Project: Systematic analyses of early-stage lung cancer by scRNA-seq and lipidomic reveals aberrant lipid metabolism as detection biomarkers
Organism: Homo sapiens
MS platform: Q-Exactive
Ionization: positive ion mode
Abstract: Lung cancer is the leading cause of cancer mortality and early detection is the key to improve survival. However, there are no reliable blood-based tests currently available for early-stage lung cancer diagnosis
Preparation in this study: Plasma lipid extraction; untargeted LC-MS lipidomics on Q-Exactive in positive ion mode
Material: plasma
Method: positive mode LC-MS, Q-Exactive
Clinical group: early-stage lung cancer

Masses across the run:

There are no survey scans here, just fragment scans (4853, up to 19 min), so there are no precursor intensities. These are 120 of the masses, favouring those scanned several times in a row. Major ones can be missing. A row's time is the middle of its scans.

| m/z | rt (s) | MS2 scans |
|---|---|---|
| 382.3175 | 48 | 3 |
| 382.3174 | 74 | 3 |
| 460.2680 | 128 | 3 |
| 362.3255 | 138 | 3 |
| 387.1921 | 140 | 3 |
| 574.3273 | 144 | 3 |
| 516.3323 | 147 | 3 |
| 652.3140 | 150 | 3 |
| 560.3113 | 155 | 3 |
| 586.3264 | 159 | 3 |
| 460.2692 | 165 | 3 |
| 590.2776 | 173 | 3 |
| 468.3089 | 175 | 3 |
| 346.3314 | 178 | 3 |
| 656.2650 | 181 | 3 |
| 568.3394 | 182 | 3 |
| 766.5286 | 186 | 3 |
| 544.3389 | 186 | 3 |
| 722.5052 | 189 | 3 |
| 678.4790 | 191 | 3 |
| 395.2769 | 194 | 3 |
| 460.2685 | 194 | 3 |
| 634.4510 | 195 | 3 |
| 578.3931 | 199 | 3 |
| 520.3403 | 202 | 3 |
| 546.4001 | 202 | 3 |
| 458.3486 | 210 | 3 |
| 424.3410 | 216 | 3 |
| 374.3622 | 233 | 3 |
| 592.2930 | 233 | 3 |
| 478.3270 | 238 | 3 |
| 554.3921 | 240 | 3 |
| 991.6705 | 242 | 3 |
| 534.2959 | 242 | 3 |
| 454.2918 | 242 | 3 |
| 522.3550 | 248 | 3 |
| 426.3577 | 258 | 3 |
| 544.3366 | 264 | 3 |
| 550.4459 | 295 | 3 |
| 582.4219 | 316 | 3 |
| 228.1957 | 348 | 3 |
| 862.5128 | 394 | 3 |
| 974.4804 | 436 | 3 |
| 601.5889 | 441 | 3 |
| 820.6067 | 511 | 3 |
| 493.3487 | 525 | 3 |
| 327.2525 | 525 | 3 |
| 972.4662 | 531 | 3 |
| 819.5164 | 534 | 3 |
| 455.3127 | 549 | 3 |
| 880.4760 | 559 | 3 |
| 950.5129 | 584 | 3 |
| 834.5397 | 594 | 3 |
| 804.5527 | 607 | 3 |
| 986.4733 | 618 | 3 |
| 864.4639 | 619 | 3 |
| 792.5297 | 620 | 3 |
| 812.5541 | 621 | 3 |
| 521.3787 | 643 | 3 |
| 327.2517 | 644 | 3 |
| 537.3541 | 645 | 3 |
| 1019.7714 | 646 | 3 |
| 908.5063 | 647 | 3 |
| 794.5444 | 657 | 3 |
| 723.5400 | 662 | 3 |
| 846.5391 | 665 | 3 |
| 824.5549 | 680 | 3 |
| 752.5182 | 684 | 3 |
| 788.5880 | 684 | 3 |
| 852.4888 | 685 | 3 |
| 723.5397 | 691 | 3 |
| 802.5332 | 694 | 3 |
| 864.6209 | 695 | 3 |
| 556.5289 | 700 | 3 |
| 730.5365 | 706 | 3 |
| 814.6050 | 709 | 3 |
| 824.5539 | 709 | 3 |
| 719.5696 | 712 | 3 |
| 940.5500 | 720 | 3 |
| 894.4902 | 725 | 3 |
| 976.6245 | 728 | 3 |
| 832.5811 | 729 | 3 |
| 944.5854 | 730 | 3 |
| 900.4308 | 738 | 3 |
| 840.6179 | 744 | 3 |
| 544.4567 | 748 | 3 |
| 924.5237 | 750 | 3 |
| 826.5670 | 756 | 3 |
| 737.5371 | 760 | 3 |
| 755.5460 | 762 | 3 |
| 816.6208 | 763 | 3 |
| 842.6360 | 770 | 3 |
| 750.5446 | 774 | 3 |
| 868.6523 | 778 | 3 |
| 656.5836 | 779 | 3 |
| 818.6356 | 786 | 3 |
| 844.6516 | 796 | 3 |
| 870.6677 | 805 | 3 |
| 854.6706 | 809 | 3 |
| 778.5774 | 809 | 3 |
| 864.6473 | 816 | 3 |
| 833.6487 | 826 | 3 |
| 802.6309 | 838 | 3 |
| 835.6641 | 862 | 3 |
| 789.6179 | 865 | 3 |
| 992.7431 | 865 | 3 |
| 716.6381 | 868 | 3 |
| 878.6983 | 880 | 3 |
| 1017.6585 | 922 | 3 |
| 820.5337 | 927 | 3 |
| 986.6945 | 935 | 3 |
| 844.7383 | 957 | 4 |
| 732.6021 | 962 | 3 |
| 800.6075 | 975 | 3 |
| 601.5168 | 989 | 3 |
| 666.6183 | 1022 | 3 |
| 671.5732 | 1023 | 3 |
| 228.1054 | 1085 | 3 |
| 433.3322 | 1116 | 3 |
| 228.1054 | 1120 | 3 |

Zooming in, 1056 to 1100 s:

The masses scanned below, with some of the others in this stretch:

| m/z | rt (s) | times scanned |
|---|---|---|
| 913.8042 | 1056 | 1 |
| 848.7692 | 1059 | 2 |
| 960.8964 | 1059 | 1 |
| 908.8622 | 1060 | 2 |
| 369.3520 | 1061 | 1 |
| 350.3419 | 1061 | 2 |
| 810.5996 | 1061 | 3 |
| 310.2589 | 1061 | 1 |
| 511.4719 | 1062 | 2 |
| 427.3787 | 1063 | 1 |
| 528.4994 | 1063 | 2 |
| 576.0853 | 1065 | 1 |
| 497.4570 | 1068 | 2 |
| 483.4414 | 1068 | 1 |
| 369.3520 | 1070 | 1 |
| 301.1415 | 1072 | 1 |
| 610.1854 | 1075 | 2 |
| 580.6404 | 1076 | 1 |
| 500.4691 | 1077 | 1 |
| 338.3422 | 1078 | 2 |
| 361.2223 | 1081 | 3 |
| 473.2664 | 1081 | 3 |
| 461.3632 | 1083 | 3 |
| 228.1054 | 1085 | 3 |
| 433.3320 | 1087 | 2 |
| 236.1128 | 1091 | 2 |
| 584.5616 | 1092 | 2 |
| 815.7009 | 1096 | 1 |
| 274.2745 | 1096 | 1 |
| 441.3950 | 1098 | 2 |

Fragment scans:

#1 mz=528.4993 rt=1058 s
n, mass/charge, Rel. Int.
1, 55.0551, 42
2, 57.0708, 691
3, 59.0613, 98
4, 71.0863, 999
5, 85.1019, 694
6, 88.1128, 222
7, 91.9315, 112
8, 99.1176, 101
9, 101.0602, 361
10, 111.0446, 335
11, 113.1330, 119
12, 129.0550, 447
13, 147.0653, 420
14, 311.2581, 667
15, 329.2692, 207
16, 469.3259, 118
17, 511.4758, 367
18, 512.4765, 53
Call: Composition C32H66NO4+; not identified further. Class: Fatty Acyls.
Assigned peaks: m/z 55.0551 C4H7+; m/z 57.0708 C4H9+; m/z 71.0863 C5H11+; m/z 85.1019 C6H13+; m/z 99.1176 C7H15+; m/z 101.0602 C5H9O2+; m/z 111.0446 C6H7O2+; m/z 113.1330 C8H17+; m/z 129.0550 C6H9O3+; m/z 147.0653 C6H11O4+; m/z 329.2692 C19H37O4+; m/z 511.4758 C32H63O4+

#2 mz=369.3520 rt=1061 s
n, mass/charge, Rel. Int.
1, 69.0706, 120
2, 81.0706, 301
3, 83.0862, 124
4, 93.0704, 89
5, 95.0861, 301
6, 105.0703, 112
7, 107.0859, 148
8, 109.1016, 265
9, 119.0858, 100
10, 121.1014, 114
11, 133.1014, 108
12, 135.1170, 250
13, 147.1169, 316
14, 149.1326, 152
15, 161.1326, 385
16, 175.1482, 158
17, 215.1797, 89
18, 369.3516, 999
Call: Composition C27H45+; not identified further. Class: Steroids and steroid derivatives. Possibly formed in the source.
Assigned peaks: m/z 69.0706 C5H9+; m/z 81.0706 C6H9+; m/z 83.0862 C6H11+; m/z 93.0704 C7H9+; m/z 95.0861 C7H11+; m/z 105.0703 C8H9+; m/z 107.0859 C8H11+; m/z 109.1016 C8H13+; m/z 119.0858 C9H11+; m/z 121.1014 C9H13+; m/z 133.1014 C10H13+; m/z 135.1170 C10H15+; m/z 147.1169 C11H15+; m/z 149.1326 C11H17+; m/z 161.1326 C12H17+; m/z 175.1482 C13H19+; m/z 215.1797 C16H23+; m/z 369.3516 precursor

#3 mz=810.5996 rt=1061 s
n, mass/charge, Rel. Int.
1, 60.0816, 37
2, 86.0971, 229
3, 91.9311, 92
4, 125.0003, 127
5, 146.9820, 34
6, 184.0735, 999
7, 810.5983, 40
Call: Likely formula C46H84NO8P ([M+H]+, ion C46H85NO8P+). Class: Glycerophospholipids.
Assigned peaks: m/z 86.0971 C5H12N+; m/z 125.0003 C2H6O4P+; m/z 184.0735 C5H15NO4P+; m/z 810.5983 precursor

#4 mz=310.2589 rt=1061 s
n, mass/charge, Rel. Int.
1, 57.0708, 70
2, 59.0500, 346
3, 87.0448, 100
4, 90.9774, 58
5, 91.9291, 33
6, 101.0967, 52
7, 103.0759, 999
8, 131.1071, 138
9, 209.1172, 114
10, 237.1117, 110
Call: Likely formula C15H32O5 ([M+NH4]+, ion C15H36NO5+). Class: Organooxygen compounds.
Chance of each structure for C15H32O5 [M+NH4]+: CCCCOCCOCCOCOCCOCCCC (in silico) (19%); something else (81%)
Assigned peaks: m/z 57.0708 C4H9+; m/z 59.0500 C3H7O+; m/z 87.0448 C4H7O2+; m/z 101.0967 C6H13O+; m/z 103.0759 C5H11O2+; m/z 131.1071 C7H15O2+

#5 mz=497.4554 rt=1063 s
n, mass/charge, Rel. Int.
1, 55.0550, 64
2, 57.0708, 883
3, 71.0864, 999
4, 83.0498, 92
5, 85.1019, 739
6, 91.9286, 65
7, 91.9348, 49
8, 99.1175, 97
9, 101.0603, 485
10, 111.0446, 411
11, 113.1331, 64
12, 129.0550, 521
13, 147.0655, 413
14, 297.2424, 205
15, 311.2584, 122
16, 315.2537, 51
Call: Composition C31H61O4+; not identified further. Class: Fatty Acyls.
Assigned peaks: m/z 55.0550 C4H7+; m/z 57.0708 C4H9+; m/z 71.0864 C5H11+; m/z 83.0498 C5H7O+; m/z 85.1019 C6H13+; m/z 99.1175 C7H15+; m/z 101.0603 C5H9O2+; m/z 111.0446 C6H7O2+; m/z 113.1331 C8H17+; m/z 129.0550 C6H9O3+; m/z 147.0655 C6H11O4+; m/z 297.2424 C18H33O3+; m/z 311.2584 C19H35O3+; m/z 315.2537 C18H35O4+

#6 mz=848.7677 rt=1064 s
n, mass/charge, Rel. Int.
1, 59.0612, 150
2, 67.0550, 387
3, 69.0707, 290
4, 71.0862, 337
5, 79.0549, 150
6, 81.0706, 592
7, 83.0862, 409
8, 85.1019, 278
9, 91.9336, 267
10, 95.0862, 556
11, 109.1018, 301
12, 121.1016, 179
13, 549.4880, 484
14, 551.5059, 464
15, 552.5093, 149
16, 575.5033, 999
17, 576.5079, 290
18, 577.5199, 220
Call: triacylglycerol; TG 50:2; C53H98O6; [M+NH4]+. Only the total of carbons and double bonds is known.
Assigned peaks: m/z 67.0550 C5H7+; m/z 69.0707 C5H9+; m/z 71.0862 C5H11+; m/z 79.0549 C6H7+; m/z 81.0706 C6H9+; m/z 83.0862 C6H11+; m/z 85.1019 C6H13+; m/z 95.0862 C7H11+; m/z 109.1018 C8H13+; m/z 121.1016 C9H13+; m/z 549.4880 C35H65O4+; m/z 551.5059 C35H67O4+; m/z 575.5033 C37H67O4+; m/z 577.5199 C37H69O4+

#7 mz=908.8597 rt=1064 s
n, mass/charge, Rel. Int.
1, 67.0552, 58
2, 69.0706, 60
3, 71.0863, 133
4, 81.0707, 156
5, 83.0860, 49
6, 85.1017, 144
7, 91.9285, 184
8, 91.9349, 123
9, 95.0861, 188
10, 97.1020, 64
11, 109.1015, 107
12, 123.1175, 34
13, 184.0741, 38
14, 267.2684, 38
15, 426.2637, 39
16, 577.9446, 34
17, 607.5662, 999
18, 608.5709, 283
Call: triacylglycerol; TG 54:0; C57H110O6; [M+NH4]+.
Assigned peaks: m/z 67.0552 C5H7+; m/z 69.0706 C5H9+; m/z 71.0863 C5H11+; m/z 81.0707 C6H9+; m/z 83.0860 C6H11+; m/z 85.1017 C6H13+; m/z 95.0861 C7H11+; m/z 97.1020 C7H13+; m/z 109.1015 C8H13+; m/z 607.5662 C39H75O4+

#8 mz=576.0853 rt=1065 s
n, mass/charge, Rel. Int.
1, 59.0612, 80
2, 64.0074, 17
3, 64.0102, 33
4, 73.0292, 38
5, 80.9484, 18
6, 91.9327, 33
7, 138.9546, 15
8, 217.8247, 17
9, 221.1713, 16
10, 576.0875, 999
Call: Low-mass fragments fit 73.0292 C3H5O2+, 59.0612 C2H7N2+. No confident formula. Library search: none.

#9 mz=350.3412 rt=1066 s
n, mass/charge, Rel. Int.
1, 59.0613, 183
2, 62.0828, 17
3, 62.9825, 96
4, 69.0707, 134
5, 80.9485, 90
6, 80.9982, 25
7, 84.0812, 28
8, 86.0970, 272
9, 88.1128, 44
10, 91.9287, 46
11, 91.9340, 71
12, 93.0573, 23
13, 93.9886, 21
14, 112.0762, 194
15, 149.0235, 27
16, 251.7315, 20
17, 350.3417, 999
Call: Likely formula C23H43NO ([M+H]+, ion C23H44NO+). Class: Piperidines.
Assigned peaks: m/z 69.0707 C5H9+; m/z 84.0812 C5H10N+; m/z 86.0970 C5H12N+; m/z 88.1128 C5H14N+; m/z 112.0762 C6H10NO+; m/z 350.3417 precursor

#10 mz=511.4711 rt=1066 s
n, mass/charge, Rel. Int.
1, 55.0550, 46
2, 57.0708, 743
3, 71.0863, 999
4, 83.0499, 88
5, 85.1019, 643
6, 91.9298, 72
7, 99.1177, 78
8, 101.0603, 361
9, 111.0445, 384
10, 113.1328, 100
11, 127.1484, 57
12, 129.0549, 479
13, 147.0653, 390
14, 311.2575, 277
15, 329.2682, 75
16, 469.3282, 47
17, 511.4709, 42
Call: Composition C32H63O4+; not identified further. Class: Fatty Acyls.
Assigned peaks: m/z 55.0550 C4H7+; m/z 57.0708 C4H9+; m/z 71.0863 C5H11+; m/z 83.0499 C5H7O+; m/z 85.1019 C6H13+; m/z 99.1177 C7H15+; m/z 101.0603 C5H9O2+; m/z 111.0445 C6H7O2+; m/z 113.1328 C8H17+; m/z 127.1484 C9H19+; m/z 129.0549 C6H9O3+; m/z 147.0653 C6H11O4+; m/z 311.2575 C19H35O3+; m/z 329.2682 C19H37O4+; m/z 511.4709 precursor

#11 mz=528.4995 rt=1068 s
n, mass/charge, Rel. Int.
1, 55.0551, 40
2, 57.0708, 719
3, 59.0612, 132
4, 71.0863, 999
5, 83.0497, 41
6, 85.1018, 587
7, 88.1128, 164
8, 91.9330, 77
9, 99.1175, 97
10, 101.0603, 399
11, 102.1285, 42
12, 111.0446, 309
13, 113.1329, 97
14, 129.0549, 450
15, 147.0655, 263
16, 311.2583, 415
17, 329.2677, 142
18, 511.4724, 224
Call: Composition C32H66NO4+; not identified further. Class: Fatty Acyls.
Assigned peaks: m/z 55.0551 C4H7+; m/z 57.0708 C4H9+; m/z 71.0863 C5H11+; m/z 83.0497 C5H7O+; m/z 85.1018 C6H13+; m/z 99.1175 C7H15+; m/z 101.0603 C5H9O2+; m/z 111.0446 C6H7O2+; m/z 113.1329 C8H17+; m/z 129.0549 C6H9O3+; m/z 147.0655 C6H11O4+; m/z 329.2677 C19H37O4+; m/z 511.4724 C32H63O4+

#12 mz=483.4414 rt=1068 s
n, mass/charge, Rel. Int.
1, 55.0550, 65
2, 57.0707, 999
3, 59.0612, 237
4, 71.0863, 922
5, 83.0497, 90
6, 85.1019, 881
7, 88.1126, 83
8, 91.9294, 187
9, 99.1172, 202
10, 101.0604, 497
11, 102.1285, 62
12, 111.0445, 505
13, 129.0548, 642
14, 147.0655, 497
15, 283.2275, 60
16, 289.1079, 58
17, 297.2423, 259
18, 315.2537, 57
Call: Likely formula C30H58O4 ([M+H]+, ion C30H59O4+). Class: Fatty Acyls.
Chance of each structure for C30H58O4 [M+H]+: bis(10-methylundecyl) hexanedioate, CC(C)CCCCCCCCCOC(=O)CCCCC(=O)OCCCCCCCCCC(C)C (24%); didodecyl hexanedioate, CCCCCCCCCCCCOC(=O)CCCCC(=O)OCCCCCCCCCCCC (9%); bis(2-ethyldecyl) hexanedioate, CCCCCCCCC(CC)COC(=O)CCCCC(=O)OCC(CC)CCCCCCCC (5%); bis(2-butyloctyl) hexanedioate, CCCCCCC(CCCC)COC(=O)CCCCC(=O)OCC(CCCC)CCCCCC (4%); something else (58%)
Assigned peaks: m/z 55.0550 C4H7+; m/z 57.0707 C4H9+; m/z 71.0863 C5H11+; m/z 83.0497 C5H7O+; m/z 85.1019 C6H13+; m/z 99.1172 C7H15+; m/z 101.0604 C5H9O2+; m/z 111.0445 C6H7O2+; m/z 129.0548 C6H9O3+; m/z 147.0655 C6H11O4+; m/z 283.2275 C17H31O3+; m/z 297.2423 C18H33O3+; m/z 315.2537 C18H35O4+

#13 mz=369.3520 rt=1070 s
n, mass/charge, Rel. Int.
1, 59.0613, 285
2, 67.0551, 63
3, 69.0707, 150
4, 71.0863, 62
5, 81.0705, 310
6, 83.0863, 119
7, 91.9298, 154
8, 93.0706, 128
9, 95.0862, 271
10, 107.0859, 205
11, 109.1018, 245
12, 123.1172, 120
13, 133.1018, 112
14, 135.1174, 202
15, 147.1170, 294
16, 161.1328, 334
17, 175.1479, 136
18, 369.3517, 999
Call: Ion formula probably C27H45+. Class: Steroids and steroid derivatives.
Assigned peaks: m/z 67.0551 C5H7+; m/z 69.0707 C5H9+; m/z 71.0863 C5H11+; m/z 81.0705 C6H9+; m/z 83.0863 C6H11+; m/z 93.0706 C7H9+; m/z 95.0862 C7H11+; m/z 107.0859 C8H11+; m/z 109.1018 C8H13+; m/z 123.1172 C9H15+; m/z 133.1018 C10H13+; m/z 135.1174 C10H15+; m/z 147.1170 C11H15+; m/z 161.1328 C12H17+; m/z 175.1479 C13H19+; m/z 369.3517 precursor

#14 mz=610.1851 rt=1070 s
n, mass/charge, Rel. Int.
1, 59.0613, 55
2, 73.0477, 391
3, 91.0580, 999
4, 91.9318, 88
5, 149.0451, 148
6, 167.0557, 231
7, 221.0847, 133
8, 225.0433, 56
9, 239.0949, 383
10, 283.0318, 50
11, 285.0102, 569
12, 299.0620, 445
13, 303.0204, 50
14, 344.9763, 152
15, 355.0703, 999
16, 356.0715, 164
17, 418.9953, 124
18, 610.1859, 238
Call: Reads as siloxane background ion.

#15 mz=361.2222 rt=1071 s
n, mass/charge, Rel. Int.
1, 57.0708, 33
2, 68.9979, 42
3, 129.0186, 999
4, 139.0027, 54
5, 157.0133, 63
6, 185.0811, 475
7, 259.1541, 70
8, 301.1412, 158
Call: Neutral formula C18H32O7 ([M+H]+); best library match Tributyl citrate, SMILES CCCCOC(=O)CC(O)(CC(=O)OCCCC)C(=O)OCCCC. No standard was run, so an isomer is possible. (Carboxylic acids and derivatives).
Assigned peaks: m/z 57.0708 C4H9+ (*CCCC); m/z 68.9979 C3HO2+; m/z 129.0186 C5H5O4+; m/z 157.0133 C6H5O5+; m/z 185.0811 C9H13O4+

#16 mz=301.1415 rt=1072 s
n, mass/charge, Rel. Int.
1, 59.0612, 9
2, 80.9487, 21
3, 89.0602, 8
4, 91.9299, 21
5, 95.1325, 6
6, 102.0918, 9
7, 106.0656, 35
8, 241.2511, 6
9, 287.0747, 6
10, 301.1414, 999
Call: Low-mass fragments fit 106.0656 C7H8N+, 89.0602 C4H9O2+, 59.0612 C2H7N2+. Often a marker: 89.0602 (polyethylene glycol unit); isomers are possible. No confident formula. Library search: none.

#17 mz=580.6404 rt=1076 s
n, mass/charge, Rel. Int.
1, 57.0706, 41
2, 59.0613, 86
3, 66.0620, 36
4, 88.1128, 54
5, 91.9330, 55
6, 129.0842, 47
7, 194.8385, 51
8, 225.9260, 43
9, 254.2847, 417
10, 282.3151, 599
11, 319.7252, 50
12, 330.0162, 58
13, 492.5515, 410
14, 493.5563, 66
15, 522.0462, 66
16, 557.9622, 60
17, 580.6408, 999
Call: Composition C39H82NO+; not identified further. This scan alone may not settle the call.
Assigned peaks: m/z 57.0706 C4H9+; m/z 88.1128 C5H14N+; m/z 254.2847 C17H36N+; m/z 282.3151 C19H40N+; m/z 492.5515 C34H70N+; m/z 580.6408 precursor

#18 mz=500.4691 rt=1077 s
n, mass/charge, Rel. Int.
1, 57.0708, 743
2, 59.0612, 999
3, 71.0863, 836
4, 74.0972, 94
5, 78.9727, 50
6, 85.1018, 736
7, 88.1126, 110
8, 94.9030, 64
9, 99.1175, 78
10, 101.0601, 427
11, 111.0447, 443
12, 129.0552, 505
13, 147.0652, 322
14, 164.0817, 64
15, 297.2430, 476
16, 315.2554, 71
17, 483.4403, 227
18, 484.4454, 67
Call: Likely formula C30H58O4 ([M+NH4]+, ion C30H62NO4+). Class: Fatty Acyls.
Chance of each structure for C30H58O4 [M+NH4]+: bis(10-methylundecyl) hexanedioate, CC(C)CCCCCCCCCOC(=O)CCCCC(=O)OCCCCCCCCCC(C)C (16%); didodecyl hexanedioate, CCCCCCCCCCCCOC(=O)CCCCC(=O)OCCCCCCCCCCCC (10%); bis(2-butyloctyl) hexanedioate, CCCCCCC(CCCC)COC(=O)CCCCC(=O)OCC(CCCC)CCCCCC (4%); bis(2-ethyldecyl) hexanedioate, CCCCCCCCC(CC)COC(=O)CCCCC(=O)OCC(CC)CCCCCCCC (3%); something else (67%)
Assigned peaks: m/z 57.0708 C4H9+; m/z 71.0863 C5H11+; m/z 85.1018 C6H13+; m/z 99.1175 C7H15+; m/z 101.0601 C5H9O2+; m/z 111.0447 C6H7O2+; m/z 129.0552 C6H9O3+; m/z 147.0652 C6H11O4+; m/z 315.2554 C18H35O4+; m/z 483.4403 C30H59O4+

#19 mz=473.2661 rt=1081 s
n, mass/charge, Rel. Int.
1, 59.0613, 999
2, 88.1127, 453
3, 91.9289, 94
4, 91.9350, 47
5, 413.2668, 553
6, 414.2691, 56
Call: Low-mass fragments fit 88.1127 C5H14N+, 59.0613 C2H7N2+. Formula candidates: C26H37N2O6+ 0.11; C23H41N2O6S+ 0.10. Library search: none.

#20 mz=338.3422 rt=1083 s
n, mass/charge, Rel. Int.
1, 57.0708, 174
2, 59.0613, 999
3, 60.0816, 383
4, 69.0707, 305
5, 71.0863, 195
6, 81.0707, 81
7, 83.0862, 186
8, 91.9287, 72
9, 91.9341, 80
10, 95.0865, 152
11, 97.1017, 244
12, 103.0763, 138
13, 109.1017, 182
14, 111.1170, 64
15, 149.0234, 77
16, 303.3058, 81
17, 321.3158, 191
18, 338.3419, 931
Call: Likely formula C22H43NO ([M+H]+, ion C22H44NO+).
Assigned peaks: m/z 57.0708 C4H9+; m/z 60.0816 C3H10N+; m/z 69.0707 C5H9+; m/z 71.0863 C5H11+; m/z 81.0707 C6H9+; m/z 83.0862 C6H11+; m/z 95.0865 C7H11+; m/z 97.1017 C7H13+; m/z 109.1017 C8H13+; m/z 111.1170 C8H15+; m/z 303.3058 C22H39+; m/z 321.3158 C22H41O+; m/z 338.3419 precursor

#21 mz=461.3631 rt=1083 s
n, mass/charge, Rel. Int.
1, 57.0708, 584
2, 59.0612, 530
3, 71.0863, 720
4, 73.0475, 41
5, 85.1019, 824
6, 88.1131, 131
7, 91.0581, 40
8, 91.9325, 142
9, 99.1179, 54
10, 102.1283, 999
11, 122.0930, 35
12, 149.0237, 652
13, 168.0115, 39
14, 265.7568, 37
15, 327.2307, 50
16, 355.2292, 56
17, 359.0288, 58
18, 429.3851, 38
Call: Likely formula C29H48O4 ([M+H]+, ion C29H49O4+).
Assigned peaks: m/z 57.0708 C4H9+; m/z 71.0863 C5H11+; m/z 85.1019 C6H13+; m/z 99.1179 C7H15+; m/z 149.0237 C8H5O3+

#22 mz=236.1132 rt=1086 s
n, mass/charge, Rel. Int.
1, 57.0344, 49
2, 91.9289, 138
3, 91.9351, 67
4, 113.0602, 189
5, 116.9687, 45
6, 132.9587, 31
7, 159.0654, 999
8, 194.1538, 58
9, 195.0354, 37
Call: [M+NH4]+ of C9H14O6, probably triacetin, CC(=O)OCC(COC(C)=O)OC(C)=O. This scan alone may not settle the call.
Chance of each structure for C9H14O6 [M+NH4]+: triacetin, CC(=O)OCC(COC(C)=O)OC(C)=O (84%); something else (16%)
Assigned peaks: m/z 57.0344 C3H5O+; m/z 113.0602 C6H9O2+; m/z 159.0654 C7H11O4+

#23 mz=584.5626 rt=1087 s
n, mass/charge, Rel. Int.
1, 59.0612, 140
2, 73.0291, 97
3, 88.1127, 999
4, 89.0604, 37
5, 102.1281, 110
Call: Low-mass fragments fit 102.1281 C6H16N+, 88.1127 C5H14N+, 73.0291 C3H5O2+. Formula candidates: C36H74NO4+ 0.67. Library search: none.

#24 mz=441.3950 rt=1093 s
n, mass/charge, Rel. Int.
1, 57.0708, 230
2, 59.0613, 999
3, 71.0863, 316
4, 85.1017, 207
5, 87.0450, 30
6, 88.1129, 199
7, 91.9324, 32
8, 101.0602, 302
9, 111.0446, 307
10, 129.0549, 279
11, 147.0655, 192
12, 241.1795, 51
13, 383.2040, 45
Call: Likely formula C27H52O4 ([M+H]+, ion C27H53O4+). Class: Fatty Acyls.
Chance of each structure for C27H52O4 [M+H]+: CCCCCCCCCCCCCOC(=O)CCCCC(=O)OCCCCCCCC (in silico) (14%); something else (86%)
Assigned peaks: m/z 57.0708 C4H9+; m/z 71.0863 C5H11+; m/z 85.1017 C6H13+; m/z 101.0602 C5H9O2+; m/z 111.0446 C6H7O2+; m/z 129.0549 C6H9O3+; m/z 147.0655 C6H11O4+; m/z 241.1795 C14H25O3+

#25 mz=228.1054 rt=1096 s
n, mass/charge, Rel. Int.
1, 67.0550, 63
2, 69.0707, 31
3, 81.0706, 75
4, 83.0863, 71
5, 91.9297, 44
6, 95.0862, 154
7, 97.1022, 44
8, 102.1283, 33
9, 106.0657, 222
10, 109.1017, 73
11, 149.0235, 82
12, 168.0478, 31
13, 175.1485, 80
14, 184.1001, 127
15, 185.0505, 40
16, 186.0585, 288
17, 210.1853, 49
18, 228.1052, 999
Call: Ion formula probably C11H18NO2S+. The call may need more than this one scan.
Assigned peaks: m/z 67.0550 C5H7+; m/z 69.0707 C5H9+; m/z 81.0706 C6H9+; m/z 83.0863 C6H11+; m/z 95.0862 C7H11+; m/z 97.1022 C7H13+; m/z 106.0657 C7H8N+; m/z 109.1017 C8H13+; m/z 168.0478 C8H10NOS+; m/z 186.0585 C8H12NO2S+; m/z 228.1052 precursor

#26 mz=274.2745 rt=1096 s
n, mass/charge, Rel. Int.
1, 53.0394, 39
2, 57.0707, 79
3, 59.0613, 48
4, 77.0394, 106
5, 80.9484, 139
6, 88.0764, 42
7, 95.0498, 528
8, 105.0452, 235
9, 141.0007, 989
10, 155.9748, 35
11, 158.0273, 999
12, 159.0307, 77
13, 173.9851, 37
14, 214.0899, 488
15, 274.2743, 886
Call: Composition C16H36NO2+; not identified further. Some main peaks are unassigned, so the spectrum may be mixed.

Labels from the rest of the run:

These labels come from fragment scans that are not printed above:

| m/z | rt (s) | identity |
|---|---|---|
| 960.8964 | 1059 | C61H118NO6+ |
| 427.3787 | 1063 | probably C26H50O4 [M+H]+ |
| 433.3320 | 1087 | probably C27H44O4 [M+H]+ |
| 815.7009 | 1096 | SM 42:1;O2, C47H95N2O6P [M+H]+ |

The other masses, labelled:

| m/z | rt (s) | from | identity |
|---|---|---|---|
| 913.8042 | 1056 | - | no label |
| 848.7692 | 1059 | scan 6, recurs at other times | TG 50:2, C53H98O6 [M+NH4]+ (perhaps background, or a peak's tail) |
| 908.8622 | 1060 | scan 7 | TG 54:0, C57H110O6 [M+NH4]+ |
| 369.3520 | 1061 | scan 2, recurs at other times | C27H45+ (perhaps background, or a peak's tail) |
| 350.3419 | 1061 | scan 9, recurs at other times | probably C23H43NO [M+H]+ (perhaps background, or a peak's tail) |
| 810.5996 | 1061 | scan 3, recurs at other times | probably C46H84NO8P [M+H]+ (perhaps background, or a peak's tail) |
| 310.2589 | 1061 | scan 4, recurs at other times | probably C15H32O5 [M+NH4]+ (perhaps background, or a peak's tail) |
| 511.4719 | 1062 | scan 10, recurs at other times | C32H63O4+ (perhaps background, or a peak's tail) |
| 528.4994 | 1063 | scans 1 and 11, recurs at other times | C32H66NO4+ (perhaps background, or a peak's tail) |
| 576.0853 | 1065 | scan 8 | no label |
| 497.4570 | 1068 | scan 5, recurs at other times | C31H61O4+ (perhaps background, or a peak's tail) |
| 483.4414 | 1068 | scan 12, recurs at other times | probably C30H58O4 [M+H]+ (perhaps background, or a peak's tail) |
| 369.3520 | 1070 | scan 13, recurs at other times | tentatively C27H45+ (perhaps background, or a peak's tail) |
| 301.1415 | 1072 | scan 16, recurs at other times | no label (perhaps background, or a peak's tail) |
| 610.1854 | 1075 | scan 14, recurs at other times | probably a siloxane background ion (perhaps background, or a peak's tail) |
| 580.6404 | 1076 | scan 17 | probably C39H82NO+ |
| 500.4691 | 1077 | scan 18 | probably C30H58O4 [M+NH4]+ |
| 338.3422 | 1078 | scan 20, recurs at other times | probably C22H43NO [M+H]+ (perhaps background, or a peak's tail) |
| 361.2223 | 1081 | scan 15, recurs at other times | putatively Tributyl citrate, C18H32O7 [M+H]+, usually a lab contaminant (perhaps background, or a peak's tail) |
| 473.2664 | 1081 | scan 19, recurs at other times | no label (perhaps background, or a peak's tail) |
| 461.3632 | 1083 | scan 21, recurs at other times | probably C29H48O4 [M+H]+ (perhaps background, or a peak's tail) |
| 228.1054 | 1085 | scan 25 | tentatively C11H18NO2S+ |
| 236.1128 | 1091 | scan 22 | likely triacetin, C9H14O6 [M+NH4]+ |
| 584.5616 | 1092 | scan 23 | no label |
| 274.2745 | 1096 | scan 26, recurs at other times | probably C16H36NO2+ (the spectrum may be mixed) (perhaps background, or a peak's tail) |
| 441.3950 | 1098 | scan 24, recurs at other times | probably C27H52O4 [M+H]+ (perhaps background, or a peak's tail) |